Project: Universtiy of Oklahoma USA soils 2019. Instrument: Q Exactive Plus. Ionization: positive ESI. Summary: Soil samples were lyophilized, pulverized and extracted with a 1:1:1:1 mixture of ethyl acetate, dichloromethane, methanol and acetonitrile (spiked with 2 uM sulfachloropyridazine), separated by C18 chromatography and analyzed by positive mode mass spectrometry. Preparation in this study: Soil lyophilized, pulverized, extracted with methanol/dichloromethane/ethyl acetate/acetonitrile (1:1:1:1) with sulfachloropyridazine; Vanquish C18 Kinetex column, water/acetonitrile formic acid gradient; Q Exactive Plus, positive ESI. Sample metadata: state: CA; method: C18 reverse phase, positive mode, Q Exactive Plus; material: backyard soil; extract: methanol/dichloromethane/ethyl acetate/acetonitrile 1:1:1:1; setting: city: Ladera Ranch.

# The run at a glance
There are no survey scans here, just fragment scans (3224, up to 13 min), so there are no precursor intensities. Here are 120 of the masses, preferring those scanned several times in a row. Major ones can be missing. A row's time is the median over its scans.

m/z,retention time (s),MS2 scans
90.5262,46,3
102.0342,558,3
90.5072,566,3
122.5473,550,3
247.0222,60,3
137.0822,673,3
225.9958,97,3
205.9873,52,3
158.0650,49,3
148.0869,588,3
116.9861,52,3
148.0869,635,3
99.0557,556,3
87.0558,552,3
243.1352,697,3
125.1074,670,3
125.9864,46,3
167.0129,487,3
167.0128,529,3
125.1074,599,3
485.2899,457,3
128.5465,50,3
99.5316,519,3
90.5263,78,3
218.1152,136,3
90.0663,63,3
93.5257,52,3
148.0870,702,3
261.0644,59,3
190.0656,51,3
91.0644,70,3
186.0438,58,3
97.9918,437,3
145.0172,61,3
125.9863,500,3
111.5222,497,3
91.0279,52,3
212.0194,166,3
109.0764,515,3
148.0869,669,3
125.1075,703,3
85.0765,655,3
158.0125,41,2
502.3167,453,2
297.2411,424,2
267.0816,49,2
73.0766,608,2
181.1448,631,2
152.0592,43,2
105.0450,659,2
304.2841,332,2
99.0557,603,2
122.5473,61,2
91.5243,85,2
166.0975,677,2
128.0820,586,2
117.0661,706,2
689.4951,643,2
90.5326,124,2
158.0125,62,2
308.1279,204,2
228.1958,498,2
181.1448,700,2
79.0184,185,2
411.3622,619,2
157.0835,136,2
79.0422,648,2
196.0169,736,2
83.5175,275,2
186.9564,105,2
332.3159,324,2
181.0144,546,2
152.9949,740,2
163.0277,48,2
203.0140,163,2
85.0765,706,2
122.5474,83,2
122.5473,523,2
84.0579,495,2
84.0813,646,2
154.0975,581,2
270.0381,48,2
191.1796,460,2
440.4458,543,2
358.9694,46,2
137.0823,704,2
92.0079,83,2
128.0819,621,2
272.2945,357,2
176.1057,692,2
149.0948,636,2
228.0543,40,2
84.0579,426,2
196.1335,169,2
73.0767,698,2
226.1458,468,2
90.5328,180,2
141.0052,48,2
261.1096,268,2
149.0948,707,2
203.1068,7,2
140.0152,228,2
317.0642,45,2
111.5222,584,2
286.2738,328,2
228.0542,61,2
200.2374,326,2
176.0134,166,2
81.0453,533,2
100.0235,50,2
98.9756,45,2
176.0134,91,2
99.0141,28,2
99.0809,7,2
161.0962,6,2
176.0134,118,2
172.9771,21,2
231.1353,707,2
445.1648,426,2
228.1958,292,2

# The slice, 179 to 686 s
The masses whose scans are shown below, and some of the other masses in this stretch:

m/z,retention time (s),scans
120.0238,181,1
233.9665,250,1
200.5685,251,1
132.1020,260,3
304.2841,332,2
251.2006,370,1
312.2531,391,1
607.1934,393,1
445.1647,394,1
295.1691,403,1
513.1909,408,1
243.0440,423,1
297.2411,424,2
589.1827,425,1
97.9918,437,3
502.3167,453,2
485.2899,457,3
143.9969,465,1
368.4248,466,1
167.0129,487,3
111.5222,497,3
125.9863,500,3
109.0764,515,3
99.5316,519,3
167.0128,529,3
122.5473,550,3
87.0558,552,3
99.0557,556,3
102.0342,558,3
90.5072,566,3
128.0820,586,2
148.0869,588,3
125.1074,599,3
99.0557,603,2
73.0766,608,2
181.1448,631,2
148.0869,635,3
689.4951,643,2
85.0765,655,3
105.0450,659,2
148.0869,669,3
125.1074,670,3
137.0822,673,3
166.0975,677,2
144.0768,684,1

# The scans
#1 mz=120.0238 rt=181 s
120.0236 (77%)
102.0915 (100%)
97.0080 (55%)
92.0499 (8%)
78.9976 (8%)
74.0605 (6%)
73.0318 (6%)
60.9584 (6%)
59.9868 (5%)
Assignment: No formula scored well. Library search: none.

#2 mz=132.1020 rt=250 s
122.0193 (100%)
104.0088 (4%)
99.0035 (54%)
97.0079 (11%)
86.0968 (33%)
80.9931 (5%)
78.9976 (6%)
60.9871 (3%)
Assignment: Ion formula C6H14NO2+; adduct and structure open. Some main peaks are unassigned, so the spectrum may be mixed.

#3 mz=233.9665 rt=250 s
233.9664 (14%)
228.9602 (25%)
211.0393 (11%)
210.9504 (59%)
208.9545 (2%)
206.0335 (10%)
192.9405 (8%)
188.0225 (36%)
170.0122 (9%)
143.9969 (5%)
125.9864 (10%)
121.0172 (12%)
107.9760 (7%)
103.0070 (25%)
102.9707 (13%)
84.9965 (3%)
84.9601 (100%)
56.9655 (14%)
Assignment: Probably not a sample metabolite as such: calcium adduct ion, CaC9H6O3S+.

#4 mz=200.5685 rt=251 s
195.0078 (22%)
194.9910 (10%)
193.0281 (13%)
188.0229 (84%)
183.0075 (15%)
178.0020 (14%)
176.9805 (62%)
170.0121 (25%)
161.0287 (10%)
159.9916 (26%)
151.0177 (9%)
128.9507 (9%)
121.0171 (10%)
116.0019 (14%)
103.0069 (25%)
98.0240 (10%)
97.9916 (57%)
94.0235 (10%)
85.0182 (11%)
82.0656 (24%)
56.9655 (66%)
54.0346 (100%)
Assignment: No formula scored well. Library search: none.

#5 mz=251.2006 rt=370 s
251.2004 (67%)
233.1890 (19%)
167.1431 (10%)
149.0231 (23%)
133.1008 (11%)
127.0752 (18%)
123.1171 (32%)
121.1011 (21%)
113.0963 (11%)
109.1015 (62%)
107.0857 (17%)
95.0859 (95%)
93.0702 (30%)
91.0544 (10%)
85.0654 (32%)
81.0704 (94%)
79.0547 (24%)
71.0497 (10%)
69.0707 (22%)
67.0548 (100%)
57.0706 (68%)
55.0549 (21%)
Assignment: Ion formula C16H27O2+; adduct and structure open.
Peak assignments:
251.2004 = C16H27O2+ (precursor)
167.1431 = C11H19O+ (loss of C5H8O)
133.1008 = C10H13+
127.0752 = C7H11O2+
123.1171 = C9H15+
121.1011 = C9H13+
113.0963 = C7H13O+
109.1015 = C8H13+
107.0857 = C8H11+
95.0859 = C7H11+
93.0702 = C7H9+
91.0544 = C7H7+
85.0654 = C5H9O+
81.0704 = C6H9+
79.0547 = C6H7+
71.0497 = C4H7O+
69.0707 = C5H9+
67.0548 = C5H7+
57.0706 = C4H9+
55.0549 = C4H7+

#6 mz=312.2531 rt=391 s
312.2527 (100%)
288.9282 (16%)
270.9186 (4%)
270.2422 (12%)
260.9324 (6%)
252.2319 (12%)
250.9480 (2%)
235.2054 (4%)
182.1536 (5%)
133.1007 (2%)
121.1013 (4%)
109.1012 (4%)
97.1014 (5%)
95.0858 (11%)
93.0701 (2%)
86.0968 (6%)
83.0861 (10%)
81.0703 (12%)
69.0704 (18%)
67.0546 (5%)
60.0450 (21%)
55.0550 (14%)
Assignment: Ion formula C18H34NO3+; adduct and structure open.
Peak assignments:
312.2527 = C18H34NO3+ (precursor)
270.2422 = C16H32NO2+ (loss of C2H2O)
252.2319 = C16H30NO+ (loss of C2H4O2)
235.2054 = C16H27O+ (loss of C2H7NO2)
182.1536 = C11H20NO+
133.1007 = C10H13+
121.1013 = C9H13+
109.1012 = C8H13+
97.1014 = C7H13+
95.0858 = C7H11+
93.0701 = C7H9+
86.0968 = C5H12N+
83.0861 = C6H11+
81.0703 = C6H9+
69.0704 = C5H9+
67.0546 = C5H7+
60.0450 = C2H6NO+
55.0550 = C4H7+

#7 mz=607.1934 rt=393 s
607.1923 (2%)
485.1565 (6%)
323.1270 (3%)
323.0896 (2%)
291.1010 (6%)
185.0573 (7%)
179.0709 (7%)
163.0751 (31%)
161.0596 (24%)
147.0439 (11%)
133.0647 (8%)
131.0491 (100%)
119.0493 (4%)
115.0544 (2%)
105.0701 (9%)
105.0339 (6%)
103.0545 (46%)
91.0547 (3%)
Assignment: Fragments with one fitting formula: 105.0701 C8H9+, 103.0545 C8H7+. Formula candidates: C34H32NaO9+, score 0.41. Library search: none.

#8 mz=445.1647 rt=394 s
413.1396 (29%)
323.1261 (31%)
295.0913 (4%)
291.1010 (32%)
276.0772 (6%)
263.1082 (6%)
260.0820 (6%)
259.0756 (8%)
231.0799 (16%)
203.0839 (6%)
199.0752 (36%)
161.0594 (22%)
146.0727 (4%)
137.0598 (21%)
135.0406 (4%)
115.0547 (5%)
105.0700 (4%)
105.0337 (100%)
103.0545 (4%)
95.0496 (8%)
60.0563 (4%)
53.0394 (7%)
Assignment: Ion formula C27H25O6+; adduct and structure open.
Peak assignments:
413.1396 = C26H21O5+ (loss of CH4O)
291.1010 = C19H15O3+
263.1082 = C18H15O2+
259.0756 = C18H11O2+
231.0799 = C17H11O+
199.0752 = C13H11O2+
161.0594 = C10H9O2+
137.0598 = C8H9O2+
115.0547 = C9H7+
105.0700 = C8H9+
105.0337 = C7H5O+
103.0545 = C8H7+
95.0496 = C6H7O+
53.0394 = C4H5+

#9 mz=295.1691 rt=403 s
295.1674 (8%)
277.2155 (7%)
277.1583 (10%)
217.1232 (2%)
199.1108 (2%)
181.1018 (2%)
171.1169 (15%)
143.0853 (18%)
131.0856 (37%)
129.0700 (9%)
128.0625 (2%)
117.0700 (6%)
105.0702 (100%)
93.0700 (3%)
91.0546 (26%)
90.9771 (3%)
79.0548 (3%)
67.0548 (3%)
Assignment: Ion formula C20H23O2+; adduct and structure open.
Peak assignments:
295.1674 = C20H23O2+ (precursor)
277.1583 = C20H21O+ (loss of H2O)
171.1169 = C13H15+
143.0853 = C11H11+
131.0856 = C10H11+
129.0700 = C10H9+
117.0700 = C9H9+
105.0702 = C8H9+
91.0546 = C7H7+

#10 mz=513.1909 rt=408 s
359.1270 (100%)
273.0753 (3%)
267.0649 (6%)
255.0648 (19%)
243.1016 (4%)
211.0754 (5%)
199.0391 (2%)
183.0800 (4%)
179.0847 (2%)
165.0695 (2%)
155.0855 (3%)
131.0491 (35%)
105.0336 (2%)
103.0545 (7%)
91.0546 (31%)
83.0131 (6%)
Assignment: C31H29O7+; most likely C31H28O7 as [M+H]+. No structure assigned. Class: Diarylheptanoids.
Peak assignments:
359.1270 = C23H19O4+
267.0649 = C16H11O4+
255.0648 = C15H11O4+
211.0754 = C14H11O2+
131.0491 = C9H7O+
103.0545 = C8H7+
91.0546 = C7H7+
83.0131 = C4H3O2+
Ranked candidates for C31H28O7 [M+H]+:
COc1cc(O)c(C(c2ccccc2)c2c(O)c(C)c(O)c3c2OC(c2ccccc2)CC3=O)c(O)c1C (10%)
other (90%)

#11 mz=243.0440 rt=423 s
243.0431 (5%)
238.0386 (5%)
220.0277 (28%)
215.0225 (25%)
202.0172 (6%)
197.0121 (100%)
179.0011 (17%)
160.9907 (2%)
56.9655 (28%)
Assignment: Probably not a sample metabolite as such: calcium adduct ion, CaC11H11N2O2+.

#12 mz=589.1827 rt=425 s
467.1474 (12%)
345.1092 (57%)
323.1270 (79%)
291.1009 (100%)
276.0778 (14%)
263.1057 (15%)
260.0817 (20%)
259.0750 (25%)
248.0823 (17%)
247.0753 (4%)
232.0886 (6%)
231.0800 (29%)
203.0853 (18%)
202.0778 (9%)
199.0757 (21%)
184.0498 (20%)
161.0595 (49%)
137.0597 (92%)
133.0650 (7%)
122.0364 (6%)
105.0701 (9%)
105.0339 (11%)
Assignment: Fragments with one fitting formula: 105.0701 C8H9+. Formula candidates: C29H34O11P+, score 0.20. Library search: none.

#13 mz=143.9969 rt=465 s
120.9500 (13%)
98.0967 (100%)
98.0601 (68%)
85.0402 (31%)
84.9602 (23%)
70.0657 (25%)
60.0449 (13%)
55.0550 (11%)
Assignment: No formula scored well. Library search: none.

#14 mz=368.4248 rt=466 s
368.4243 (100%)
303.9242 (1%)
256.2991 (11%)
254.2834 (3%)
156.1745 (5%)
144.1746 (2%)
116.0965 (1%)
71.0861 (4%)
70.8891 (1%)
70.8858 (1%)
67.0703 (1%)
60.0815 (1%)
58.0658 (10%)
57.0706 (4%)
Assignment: Ion formula C25H54N+; adduct and structure open. Class: Organonitrogen compounds.
Peak assignments:
368.4243 = C25H54N+ (precursor)
156.1745 = C10H22N+
144.1746 = C9H22N+
71.0861 = C5H11+
60.0815 = C3H10N+
58.0658 = C3H8N+
57.0706 = C4H9+

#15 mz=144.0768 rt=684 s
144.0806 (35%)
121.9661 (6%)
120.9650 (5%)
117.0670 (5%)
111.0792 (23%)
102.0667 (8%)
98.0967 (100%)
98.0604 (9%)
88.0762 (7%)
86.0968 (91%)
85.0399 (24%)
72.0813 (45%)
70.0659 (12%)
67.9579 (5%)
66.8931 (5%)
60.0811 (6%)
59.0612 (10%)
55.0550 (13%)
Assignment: Fragments with one fitting formula: 98.0604 C5H8NO+, 88.0762 C4H10NO+, 85.0399 C3H5N2O+, 72.0813 C4H10N+, 70.0659 C4H8N+, 60.0811 C3H10N+, 59.0612 C2H7N2+. No formula scored well. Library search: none.

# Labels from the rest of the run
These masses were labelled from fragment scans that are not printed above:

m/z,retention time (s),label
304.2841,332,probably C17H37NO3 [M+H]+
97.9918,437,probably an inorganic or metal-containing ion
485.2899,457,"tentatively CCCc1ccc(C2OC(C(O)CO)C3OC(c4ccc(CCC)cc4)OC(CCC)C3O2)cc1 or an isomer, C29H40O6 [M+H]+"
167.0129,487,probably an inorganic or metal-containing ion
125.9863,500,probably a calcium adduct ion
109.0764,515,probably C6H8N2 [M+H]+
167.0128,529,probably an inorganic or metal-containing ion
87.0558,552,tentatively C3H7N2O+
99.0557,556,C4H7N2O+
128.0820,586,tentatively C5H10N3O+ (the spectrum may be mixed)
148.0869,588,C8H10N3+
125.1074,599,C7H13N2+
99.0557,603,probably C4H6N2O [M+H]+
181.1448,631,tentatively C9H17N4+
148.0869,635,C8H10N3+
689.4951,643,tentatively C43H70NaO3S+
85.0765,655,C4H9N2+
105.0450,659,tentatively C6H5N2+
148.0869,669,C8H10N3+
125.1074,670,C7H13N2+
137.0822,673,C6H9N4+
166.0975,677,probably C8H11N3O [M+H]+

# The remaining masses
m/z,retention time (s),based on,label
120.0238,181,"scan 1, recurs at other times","unknown (perhaps background, or a peak's tail)"
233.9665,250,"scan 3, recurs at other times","probably a calcium adduct ion (perhaps background, or a peak's tail)"
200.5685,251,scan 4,unknown
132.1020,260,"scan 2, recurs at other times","probably C6H14NO2+ (the spectrum may be mixed) (perhaps background, or a peak's tail)"
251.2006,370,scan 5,C16H27O2+
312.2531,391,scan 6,C18H34NO3+
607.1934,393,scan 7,unknown
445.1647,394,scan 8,C27H25O6+
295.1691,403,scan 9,C20H23O2+
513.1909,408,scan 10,probably C31H28O7 [M+H]+
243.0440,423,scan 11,probably a calcium adduct ion
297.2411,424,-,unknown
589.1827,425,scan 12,unknown
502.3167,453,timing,probably [M+NH4]+ of the molecule that gives 485.2899 (C29H40O6)
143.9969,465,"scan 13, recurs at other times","unknown (perhaps background, or a peak's tail)"
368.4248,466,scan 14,C25H54N+
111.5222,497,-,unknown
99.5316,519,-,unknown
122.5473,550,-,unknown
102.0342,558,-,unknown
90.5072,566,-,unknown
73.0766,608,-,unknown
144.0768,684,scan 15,unknown

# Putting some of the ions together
- At 457 s, 2 masses probably come from one molecule, tentatively CCCc1ccc(C2OC(C(O)CO)C3OC(c4ccc(CCC)cc4)OC(CCC)C3O2)cc1 or an isomer (C29H40O6): 485.2899 [M+H]+ and 502.3167 [M+NH4]+.